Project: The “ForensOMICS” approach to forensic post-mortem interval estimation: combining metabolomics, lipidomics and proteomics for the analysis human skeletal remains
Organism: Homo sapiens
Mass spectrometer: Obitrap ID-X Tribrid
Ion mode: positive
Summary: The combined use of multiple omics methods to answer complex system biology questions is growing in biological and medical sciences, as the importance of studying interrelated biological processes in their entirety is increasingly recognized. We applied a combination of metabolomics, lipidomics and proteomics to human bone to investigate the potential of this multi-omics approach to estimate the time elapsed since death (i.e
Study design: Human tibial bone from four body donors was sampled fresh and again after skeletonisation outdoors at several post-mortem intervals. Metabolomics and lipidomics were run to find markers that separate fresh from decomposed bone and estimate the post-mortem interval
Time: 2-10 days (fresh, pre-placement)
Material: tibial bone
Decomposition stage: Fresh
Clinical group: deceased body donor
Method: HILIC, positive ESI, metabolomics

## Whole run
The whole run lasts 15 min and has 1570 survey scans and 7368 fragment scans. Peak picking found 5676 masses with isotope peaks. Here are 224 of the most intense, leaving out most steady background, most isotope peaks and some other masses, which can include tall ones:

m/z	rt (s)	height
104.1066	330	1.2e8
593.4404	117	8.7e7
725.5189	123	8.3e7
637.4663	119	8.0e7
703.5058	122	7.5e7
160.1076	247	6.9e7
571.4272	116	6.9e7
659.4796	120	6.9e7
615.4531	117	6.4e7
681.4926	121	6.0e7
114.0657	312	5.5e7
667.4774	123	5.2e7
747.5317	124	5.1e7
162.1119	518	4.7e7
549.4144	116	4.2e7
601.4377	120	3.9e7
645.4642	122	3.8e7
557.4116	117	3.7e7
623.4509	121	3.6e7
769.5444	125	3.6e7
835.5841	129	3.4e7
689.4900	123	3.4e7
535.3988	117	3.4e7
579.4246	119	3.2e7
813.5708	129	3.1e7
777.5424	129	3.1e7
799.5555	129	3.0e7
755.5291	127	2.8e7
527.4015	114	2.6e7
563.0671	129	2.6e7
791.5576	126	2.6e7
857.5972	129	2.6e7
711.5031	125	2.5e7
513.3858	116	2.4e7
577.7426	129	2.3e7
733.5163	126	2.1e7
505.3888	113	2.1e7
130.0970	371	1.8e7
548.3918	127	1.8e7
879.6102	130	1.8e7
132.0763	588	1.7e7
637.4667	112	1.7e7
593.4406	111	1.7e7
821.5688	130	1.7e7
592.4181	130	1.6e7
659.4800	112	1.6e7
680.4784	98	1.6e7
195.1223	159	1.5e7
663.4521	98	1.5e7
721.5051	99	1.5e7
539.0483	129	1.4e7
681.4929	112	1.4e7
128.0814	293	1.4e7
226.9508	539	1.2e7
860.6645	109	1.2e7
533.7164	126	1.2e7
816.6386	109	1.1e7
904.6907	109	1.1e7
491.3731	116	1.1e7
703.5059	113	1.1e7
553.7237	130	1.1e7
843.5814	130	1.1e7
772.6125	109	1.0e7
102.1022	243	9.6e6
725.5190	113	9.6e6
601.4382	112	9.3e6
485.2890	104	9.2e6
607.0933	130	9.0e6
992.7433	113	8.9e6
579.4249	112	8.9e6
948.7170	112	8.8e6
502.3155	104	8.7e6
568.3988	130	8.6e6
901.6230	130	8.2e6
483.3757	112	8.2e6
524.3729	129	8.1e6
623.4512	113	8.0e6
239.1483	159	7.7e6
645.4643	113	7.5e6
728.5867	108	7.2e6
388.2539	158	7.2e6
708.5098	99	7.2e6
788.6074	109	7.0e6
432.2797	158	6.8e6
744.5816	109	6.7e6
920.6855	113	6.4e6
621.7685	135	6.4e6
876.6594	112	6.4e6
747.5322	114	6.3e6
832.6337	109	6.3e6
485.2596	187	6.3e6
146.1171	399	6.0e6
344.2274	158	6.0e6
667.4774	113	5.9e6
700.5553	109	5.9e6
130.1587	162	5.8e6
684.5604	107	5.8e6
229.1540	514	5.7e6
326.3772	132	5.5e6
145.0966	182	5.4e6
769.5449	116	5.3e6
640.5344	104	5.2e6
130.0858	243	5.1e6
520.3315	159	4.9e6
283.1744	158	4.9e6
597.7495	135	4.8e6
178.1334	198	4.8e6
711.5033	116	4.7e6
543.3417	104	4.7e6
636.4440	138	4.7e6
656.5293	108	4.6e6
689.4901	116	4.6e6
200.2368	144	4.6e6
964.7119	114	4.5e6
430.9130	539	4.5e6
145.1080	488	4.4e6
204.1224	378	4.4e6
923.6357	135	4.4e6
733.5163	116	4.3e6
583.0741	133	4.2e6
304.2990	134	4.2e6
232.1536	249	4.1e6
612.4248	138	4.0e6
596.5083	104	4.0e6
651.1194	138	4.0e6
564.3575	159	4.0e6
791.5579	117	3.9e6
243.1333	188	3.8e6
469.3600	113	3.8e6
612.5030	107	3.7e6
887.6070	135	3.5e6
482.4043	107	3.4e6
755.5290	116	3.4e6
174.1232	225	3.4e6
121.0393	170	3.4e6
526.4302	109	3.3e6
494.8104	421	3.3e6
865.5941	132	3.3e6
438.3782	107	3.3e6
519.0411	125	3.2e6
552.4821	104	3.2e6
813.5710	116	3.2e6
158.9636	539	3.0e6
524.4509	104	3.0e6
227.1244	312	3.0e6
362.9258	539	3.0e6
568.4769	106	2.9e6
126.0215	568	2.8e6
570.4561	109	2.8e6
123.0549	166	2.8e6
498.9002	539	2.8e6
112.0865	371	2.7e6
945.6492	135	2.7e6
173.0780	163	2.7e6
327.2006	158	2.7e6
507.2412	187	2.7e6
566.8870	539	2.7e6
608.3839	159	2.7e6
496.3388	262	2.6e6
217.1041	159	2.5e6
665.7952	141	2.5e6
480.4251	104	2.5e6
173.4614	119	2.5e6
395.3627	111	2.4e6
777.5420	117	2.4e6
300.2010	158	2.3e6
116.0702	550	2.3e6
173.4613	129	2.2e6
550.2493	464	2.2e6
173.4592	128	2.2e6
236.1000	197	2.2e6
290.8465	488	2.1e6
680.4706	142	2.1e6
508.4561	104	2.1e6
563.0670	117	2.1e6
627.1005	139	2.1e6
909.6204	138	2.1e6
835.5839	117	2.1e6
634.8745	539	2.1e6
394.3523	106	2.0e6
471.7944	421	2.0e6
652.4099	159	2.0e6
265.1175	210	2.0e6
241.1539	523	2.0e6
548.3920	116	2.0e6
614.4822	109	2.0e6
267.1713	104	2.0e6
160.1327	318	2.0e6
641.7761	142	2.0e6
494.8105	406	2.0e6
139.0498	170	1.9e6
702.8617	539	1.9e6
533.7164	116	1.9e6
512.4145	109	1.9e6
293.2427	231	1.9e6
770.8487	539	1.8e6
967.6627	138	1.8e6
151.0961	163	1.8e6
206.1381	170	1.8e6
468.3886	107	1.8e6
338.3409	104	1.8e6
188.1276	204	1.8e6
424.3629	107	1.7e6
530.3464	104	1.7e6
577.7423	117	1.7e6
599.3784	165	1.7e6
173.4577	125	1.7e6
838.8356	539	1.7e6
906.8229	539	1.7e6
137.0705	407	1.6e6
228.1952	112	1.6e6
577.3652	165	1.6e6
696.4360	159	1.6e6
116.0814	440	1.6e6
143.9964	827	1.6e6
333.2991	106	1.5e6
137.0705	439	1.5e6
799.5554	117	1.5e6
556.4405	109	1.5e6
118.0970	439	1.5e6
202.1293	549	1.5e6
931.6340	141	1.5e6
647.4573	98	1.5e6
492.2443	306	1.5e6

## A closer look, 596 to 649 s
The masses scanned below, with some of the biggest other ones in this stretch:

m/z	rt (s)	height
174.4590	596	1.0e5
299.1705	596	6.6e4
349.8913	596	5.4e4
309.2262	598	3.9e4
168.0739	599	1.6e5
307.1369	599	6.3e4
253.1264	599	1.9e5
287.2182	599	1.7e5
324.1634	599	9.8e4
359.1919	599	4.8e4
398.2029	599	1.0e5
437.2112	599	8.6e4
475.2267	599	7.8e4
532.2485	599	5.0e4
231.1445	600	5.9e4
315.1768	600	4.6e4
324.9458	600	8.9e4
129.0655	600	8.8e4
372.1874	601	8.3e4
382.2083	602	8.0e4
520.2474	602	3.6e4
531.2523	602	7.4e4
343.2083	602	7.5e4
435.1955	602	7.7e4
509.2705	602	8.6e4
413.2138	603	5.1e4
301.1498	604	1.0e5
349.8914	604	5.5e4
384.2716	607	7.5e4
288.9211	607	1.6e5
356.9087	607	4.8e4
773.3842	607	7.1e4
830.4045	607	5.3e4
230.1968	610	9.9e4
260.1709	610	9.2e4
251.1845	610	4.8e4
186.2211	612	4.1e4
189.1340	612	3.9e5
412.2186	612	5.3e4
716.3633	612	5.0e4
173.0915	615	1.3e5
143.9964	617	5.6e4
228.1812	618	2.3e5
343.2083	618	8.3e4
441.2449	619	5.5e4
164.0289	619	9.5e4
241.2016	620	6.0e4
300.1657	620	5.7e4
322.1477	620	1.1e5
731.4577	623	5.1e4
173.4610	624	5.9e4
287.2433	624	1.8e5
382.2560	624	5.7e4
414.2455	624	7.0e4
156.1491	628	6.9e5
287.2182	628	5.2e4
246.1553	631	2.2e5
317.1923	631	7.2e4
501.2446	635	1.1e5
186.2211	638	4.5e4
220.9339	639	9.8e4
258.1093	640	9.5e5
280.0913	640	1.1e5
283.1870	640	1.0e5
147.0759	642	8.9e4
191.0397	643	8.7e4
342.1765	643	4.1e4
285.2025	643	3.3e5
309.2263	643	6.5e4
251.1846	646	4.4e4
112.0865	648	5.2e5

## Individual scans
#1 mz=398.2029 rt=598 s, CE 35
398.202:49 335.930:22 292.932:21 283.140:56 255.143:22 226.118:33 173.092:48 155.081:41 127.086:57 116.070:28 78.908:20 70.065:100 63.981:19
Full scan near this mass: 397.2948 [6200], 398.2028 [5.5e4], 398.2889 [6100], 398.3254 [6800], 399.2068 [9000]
[M+H]+ of C17H27N5O6; probably CC(NC(=O)C1CCCN1C(=O)CN)C(=O)NCC(=O)N1CCCC1C(=O)O or a near isomer. Estimated probability 0.77. Likely class: Polypeptides.
Fragment ions: 70.065 C4H8N+; 116.070 C5H10NO2+; 127.086 C6H11N2O+; 155.081 C7H11N2O2+; 173.092 C7H13N2O3+; 226.118 C10H16N3O3+ (C7H12N2O3 lost); 255.143 C11H19N4O3+ (C6H9NO3 lost); 398.202 precursor

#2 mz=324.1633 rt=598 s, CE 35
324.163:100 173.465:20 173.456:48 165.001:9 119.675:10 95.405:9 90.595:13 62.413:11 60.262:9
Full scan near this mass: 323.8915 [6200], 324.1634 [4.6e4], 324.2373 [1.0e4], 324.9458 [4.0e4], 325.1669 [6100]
Tentative composition C12H23N5NaO4+. This ion alone may not settle the call. Some main peaks are unassigned, so the spectrum may be mixed.

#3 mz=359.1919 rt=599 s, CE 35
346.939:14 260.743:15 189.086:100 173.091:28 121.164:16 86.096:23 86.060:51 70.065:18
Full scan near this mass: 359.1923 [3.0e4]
Likely formula C15H26N4O6 ([M+H]+, ion C15H27N4O6+). Estimated probability 0.93. Likely class: Carboxylic acids and derivatives. This scan alone may not settle the call.
Possible structures for C15H26N4O6 [M+H]+ (probability): CC(C)CC(NC(=O)CN)C(=O)N1CC(O)CC1C(=O)NCC(=O)O (in silico) 9%; CCC(C)C(NC(=O)CN)C(=O)N1CC(O)CC1C(=O)NCC(=O)O (in silico) 4%; other 87%
Fragment ions: 70.065 C4H8N+; 86.060 C4H8NO+; 86.096 C5H12N+; 173.091 C7H13N2O3+ (C8H14N2O3 lost); 189.086 C7H13N2O4+ (C8H14N2O2 lost)

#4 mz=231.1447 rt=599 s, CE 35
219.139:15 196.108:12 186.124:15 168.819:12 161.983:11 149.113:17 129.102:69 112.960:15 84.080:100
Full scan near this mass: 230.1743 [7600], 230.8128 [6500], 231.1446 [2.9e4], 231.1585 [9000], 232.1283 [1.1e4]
Tentative composition C9H19N4O3+. This scan alone may not settle the call. Estimated probability 0.84.
Possible structures for C9H18N4O3 [M+H]+ (probability): NCCCCC(NC=O)C(=O)NCC(N)=O (in silico) 5%; 2-acetamido-6-(diaminomethylideneamino)hexanoic acid, CC(=O)NC(CCCCN=C(N)N)C(=O)O 4%; CC(=O)NNC(=O)CCCCCC(=O)NN (in silico) 3%; other 88%
Fragment ions: 84.080 C5H10N+ (C4H9N3O3 lost); 129.102 C6H13N2O+ (C3H6N2O2 lost); 196.108 C9H14N3O2+ (H2O + NH3 lost)

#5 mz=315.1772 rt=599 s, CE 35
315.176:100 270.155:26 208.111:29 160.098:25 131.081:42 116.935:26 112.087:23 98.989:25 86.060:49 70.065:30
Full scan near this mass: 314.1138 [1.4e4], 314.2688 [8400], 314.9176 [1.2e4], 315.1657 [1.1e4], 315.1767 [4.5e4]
Likely formula C12H22N6O4 ([M+H]+, ion C12H23N6O4+). Estimated probability 0.83. Likely class: Carboxylic acids and derivatives. This scan alone may not settle the call.
Possible structures for C12H22N6O4 [M+H]+ (probability): N=C(N)NCCCC(NC=O)C(=O)N1CC(O)CC1C(N)=O (in silico) 16%; other 84%
Fragment ions: 70.065 C4H8N+; 86.060 C4H8NO+; 112.087 C5H10N3+; 131.081 C5H11N2O2+ (C7H12N4O2 lost); 160.098 C10H12N2+•; 270.155 C11H20N5O3+ (CH3NO lost); 315.176 precursor

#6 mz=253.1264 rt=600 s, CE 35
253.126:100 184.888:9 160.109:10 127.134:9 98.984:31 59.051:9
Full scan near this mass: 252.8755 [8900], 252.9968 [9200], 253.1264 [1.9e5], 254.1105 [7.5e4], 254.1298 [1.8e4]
Tentative composition C9H18N4NaO3+. This ion alone may not settle the call. Estimated probability 0.75.

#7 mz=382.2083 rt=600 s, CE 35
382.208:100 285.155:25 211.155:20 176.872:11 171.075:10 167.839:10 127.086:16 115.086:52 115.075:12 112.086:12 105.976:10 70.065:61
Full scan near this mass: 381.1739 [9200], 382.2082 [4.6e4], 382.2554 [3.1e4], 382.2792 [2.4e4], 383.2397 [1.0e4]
Tentative composition C17H28N5O5+. Estimated probability 0.74. The spectrum may be mixed.
Possible structures for C17H27N5O5 [M+H]+ (probability): NC(=O)C1CCCN1C(=O)CNC(=O)C1CC(O)CN1C(=O)C1CCCN1 (in silico) 16%; other 84%
Fragment ions: 70.065 C4H8N+; 105.976 CNO5+; 112.086 C5H10N3+; 115.075 C6H11O2+; 115.086 C5H11N2O+; 127.086 C6H11N2O+; 171.075 C7H11N2O3+; 211.155 C10H19N4O+ (C7H9NO4 lost); 285.155 C12H21N4O4+ (C5H7NO lost); 382.208 precursor

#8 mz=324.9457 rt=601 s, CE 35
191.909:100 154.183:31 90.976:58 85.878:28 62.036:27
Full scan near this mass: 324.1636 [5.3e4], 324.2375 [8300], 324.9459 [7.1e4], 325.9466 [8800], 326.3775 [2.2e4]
Reads as inorganic or metal-containing ion. Estimated probability 0.65.

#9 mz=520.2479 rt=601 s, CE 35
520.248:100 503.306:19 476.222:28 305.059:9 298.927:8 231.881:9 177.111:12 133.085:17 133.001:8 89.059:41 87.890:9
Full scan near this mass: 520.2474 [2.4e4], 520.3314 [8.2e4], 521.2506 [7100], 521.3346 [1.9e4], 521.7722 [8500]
No annotation. The spectrum may be mixed.

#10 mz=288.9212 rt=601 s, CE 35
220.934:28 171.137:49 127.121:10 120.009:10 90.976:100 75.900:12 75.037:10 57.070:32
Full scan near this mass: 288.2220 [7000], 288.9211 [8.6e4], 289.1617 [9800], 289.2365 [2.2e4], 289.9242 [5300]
No confident match or formula.

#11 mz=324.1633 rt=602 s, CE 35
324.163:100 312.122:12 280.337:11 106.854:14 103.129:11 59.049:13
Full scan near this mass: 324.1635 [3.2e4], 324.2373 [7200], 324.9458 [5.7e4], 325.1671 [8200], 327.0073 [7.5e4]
Tentative composition C12H23N5NaO4+. This ion alone may not settle the call.

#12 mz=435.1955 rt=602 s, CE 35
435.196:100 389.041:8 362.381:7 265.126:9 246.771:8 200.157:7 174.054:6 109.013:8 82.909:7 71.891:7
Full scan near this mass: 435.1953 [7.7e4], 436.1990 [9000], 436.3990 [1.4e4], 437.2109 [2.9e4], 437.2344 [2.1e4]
Tentative composition C17H28N6NaO6+. This ion alone may not settle the call.

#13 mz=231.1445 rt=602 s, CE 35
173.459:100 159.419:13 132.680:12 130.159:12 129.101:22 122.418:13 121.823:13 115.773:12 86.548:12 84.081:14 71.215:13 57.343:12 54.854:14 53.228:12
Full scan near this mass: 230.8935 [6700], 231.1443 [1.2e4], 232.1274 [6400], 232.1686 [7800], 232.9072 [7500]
Tentative composition C9H19N4O3+. Some main peaks are unassigned, so the spectrum may be mixed.

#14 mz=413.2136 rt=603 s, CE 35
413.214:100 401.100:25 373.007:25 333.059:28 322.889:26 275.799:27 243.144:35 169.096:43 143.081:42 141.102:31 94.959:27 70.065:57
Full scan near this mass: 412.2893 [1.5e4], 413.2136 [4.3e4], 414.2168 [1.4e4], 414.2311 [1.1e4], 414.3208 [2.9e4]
Likely formula C17H28N6O6 ([M+H]+, ion C17H29N6O6+). This scan alone may not settle the call. Estimated probability 0.75.
Fragment ions: 70.065 C4H8N+; 141.102 C7H13N2O+; 143.081 C6H11N2O2+; 169.096 C8H13N2O2+; 243.144 C10H19N4O3+ (C7H10N2O3 lost); 413.214 precursor

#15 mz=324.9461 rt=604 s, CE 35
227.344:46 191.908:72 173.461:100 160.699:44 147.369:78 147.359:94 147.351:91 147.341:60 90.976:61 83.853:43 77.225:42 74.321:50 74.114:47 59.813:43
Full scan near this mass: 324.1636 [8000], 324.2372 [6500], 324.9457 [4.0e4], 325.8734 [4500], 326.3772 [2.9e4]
Reads as inorganic or metal-containing ion. This scan alone may not settle the call. Estimated probability 0.78.

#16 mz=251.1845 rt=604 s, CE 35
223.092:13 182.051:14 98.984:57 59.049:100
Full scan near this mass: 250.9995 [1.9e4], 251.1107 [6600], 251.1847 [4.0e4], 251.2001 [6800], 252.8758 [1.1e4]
Tentative composition C12H27O5+. Estimated probability 0.73.
Possible structures for C12H26O5 [M+H]+ (probability): Tetrapropylene glycol, CC(O)COC(C)COC(C)COC(C)CO 39%; other 61%
Fragment ions: 59.049 C3H7O+ (C9H20O4 lost)

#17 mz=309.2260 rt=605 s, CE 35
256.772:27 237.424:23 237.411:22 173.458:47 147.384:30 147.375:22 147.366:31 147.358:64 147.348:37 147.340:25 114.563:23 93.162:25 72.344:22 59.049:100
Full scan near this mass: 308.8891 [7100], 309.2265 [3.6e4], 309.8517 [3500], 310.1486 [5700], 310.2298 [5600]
Tentatively PPG (5), CC(O)COC(C)COC(C)COC(C)COC(C)CO (C15H32O6, [M+H]+). Some main peaks are unassigned, so the spectrum may be mixed.

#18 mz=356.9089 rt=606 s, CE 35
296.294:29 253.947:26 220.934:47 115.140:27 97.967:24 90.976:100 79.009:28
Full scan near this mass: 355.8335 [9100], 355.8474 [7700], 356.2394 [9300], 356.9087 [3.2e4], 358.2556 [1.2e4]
Reads as inorganic or metal-containing ion. Estimated probability 0.65.

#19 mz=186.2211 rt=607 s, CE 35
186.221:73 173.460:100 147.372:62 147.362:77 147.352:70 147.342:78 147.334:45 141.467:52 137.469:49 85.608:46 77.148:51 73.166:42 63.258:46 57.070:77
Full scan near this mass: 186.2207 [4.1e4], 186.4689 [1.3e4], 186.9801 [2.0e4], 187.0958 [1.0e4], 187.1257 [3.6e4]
Ion formula C12H28N+; adduct and structure open. This scan alone may not settle the call. Some main peaks are unassigned, so the spectrum may be mixed.

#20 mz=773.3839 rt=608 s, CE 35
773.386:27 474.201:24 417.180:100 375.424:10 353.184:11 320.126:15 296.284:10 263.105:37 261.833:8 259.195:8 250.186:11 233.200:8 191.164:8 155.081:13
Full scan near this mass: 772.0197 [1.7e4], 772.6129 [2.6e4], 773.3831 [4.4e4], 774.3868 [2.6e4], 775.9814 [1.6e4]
Unassigned.

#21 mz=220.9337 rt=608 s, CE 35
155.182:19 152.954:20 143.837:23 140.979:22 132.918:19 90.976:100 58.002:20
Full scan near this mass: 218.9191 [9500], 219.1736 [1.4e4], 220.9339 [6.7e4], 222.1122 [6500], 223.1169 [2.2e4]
Reads as inorganic or metal-containing ion. Estimated probability 0.65.

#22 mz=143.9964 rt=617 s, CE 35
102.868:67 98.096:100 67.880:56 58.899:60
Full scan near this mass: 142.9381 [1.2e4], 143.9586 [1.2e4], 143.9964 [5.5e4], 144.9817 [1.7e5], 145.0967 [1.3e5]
Reads as inorganic or metal-containing ion. Estimated probability 0.65.

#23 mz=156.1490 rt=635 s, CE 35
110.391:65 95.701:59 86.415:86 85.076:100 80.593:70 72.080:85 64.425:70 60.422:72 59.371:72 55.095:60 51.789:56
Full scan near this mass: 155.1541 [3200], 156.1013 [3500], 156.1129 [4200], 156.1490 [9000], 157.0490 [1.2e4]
Likely formula C8H17N3 ([M+H]+, ion C8H18N3+). Some main peaks are unassigned, so the spectrum may be mixed. The spectrum may be mixed.

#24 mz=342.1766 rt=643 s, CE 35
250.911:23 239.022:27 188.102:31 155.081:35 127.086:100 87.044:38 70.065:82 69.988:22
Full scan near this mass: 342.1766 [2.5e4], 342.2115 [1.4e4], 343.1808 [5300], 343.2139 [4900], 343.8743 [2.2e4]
Not annotated.

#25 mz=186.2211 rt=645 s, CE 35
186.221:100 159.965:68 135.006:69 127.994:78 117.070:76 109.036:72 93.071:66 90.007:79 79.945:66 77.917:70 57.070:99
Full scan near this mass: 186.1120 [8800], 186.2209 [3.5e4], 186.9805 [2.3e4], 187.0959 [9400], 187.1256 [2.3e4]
Tentative composition C12H28N+. Some main peaks are unassigned, so the spectrum may be mixed.

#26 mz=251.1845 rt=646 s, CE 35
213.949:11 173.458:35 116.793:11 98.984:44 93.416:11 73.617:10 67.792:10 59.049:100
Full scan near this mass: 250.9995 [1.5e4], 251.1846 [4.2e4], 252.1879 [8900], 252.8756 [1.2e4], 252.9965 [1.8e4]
Tentative composition C12H27O5+. Some main peaks are unassigned, so the spectrum may be mixed.

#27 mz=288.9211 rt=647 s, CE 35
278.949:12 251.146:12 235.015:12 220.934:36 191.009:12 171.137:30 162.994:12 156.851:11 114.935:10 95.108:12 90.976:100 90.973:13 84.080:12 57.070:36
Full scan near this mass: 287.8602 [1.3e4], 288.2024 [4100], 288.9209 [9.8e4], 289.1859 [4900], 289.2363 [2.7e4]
Unknown.

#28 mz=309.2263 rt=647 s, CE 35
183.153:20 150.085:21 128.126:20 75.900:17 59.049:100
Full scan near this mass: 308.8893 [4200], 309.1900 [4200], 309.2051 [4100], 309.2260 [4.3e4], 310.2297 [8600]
Tentatively PPG (5), CC(O)COC(C)COC(C)COC(C)COC(C)CO (C15H32O6, [M+H]+). This scan alone may not settle the call. Estimated probability 0.52.
Possible structures for C15H32O6 [M+H]+ (probability): PPG (5), CC(O)COC(C)COC(C)COC(C)COC(C)CO 52%; other 48%
Fragment ions: 59.049 C3H7O+

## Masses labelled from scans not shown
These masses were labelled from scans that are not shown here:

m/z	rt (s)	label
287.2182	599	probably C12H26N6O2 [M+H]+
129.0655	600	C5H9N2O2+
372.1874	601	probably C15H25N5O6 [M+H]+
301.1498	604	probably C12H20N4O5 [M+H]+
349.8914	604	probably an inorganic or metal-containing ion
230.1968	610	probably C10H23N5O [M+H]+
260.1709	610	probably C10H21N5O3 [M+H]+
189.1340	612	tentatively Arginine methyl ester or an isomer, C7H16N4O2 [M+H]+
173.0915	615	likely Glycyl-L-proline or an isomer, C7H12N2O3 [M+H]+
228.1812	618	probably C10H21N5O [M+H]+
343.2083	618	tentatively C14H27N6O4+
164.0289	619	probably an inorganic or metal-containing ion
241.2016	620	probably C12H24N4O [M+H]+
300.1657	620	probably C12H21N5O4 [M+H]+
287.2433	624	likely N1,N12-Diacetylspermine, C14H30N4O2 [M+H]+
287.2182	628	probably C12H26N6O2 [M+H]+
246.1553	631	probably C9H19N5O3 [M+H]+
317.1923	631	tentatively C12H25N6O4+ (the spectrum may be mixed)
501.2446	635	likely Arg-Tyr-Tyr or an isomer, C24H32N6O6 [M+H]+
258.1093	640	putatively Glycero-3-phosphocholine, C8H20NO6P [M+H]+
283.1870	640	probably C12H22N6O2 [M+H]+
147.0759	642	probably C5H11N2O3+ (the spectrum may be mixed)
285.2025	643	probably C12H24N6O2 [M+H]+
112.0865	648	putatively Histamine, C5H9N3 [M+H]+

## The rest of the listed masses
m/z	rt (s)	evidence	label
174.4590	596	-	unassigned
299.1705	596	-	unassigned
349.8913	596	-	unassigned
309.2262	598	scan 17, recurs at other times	tentatively PPG (5), C15H32O6 [M+H]+ (the spectrum may be mixed), usually a lab contaminant (perhaps background, or a peak's tail)
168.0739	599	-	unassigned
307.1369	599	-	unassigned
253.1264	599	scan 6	tentatively C9H18N4NaO3+
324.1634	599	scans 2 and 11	tentatively C12H23N5NaO4+ (the spectrum may be mixed)
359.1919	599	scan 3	probably C15H26N4O6 [M+H]+
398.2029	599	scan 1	likely CC(NC(=O)C1CCCN1C(=O)CN)C(=O)NCC(=O)N1CCCC1C(=O)O or an isomer, C17H27N5O6 [M+H]+
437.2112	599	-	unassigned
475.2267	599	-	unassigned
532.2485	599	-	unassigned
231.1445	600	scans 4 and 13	tentatively C9H19N4O3+
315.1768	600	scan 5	probably C12H22N6O4 [M+H]+
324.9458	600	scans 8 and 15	probably an inorganic or metal-containing ion
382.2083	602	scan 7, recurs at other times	tentatively C17H28N5O5+ (the spectrum may be mixed) (perhaps background, or a peak's tail)
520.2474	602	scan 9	unassigned
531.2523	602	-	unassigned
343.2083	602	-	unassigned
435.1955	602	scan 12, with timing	probably [M+Na]+ of the molecule that gives 413.2138 (C17H28N6O6)
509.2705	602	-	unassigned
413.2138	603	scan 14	probably C17H28N6O6 [M+H]+
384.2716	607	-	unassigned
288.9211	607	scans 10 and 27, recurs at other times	unassigned (perhaps background, or a peak's tail)
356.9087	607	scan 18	probably an inorganic or metal-containing ion
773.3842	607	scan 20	unassigned
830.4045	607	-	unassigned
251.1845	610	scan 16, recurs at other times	tentatively C12H27O5+ (perhaps background, or a peak's tail)
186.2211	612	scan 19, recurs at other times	probably C12H28N+ (the spectrum may be mixed) (perhaps background, or a peak's tail)
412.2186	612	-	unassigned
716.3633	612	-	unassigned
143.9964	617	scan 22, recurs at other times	probably an inorganic or metal-containing ion (perhaps background, or a peak's tail)
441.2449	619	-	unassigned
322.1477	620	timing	probably [M+Na]+ of the molecule that gives 300.1657 (C12H21N5O4)
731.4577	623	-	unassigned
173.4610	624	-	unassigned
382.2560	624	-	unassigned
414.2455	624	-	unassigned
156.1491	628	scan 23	probably C8H17N3 [M+H]+ (the spectrum may be mixed)
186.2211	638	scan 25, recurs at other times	tentatively C12H28N+ (the spectrum may be mixed) (perhaps background, or a peak's tail)
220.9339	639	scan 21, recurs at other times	probably an inorganic or metal-containing ion (perhaps background, or a peak's tail)
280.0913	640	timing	probably [M+Na]+ of the molecule that gives 258.1093 (putatively Glycero-3-phosphocholine)
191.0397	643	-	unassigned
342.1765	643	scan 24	unassigned
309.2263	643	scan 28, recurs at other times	tentatively PPG (5), C15H32O6 [M+H]+, usually a lab contaminant (perhaps background, or a peak's tail)
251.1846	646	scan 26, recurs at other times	tentatively C12H27O5+ (the spectrum may be mixed) (perhaps background, or a peak's tail)

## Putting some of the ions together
- At 603 s, 2 masses probably come from one molecule, C17H28N6O6: 413.2138 [M+H]+ and 435.1955 [M+Na]+.
- At 620 s, 2 masses probably come from one molecule, C12H21N5O4: 300.1657 [M+H]+ and 322.1477 [M+Na]+.
- At 640 s, 2 masses probably come from one molecule, putatively Glycero-3-phosphocholine (C8H20NO6P): 258.1093 [M+H]+ and 280.0913 [M+Na]+.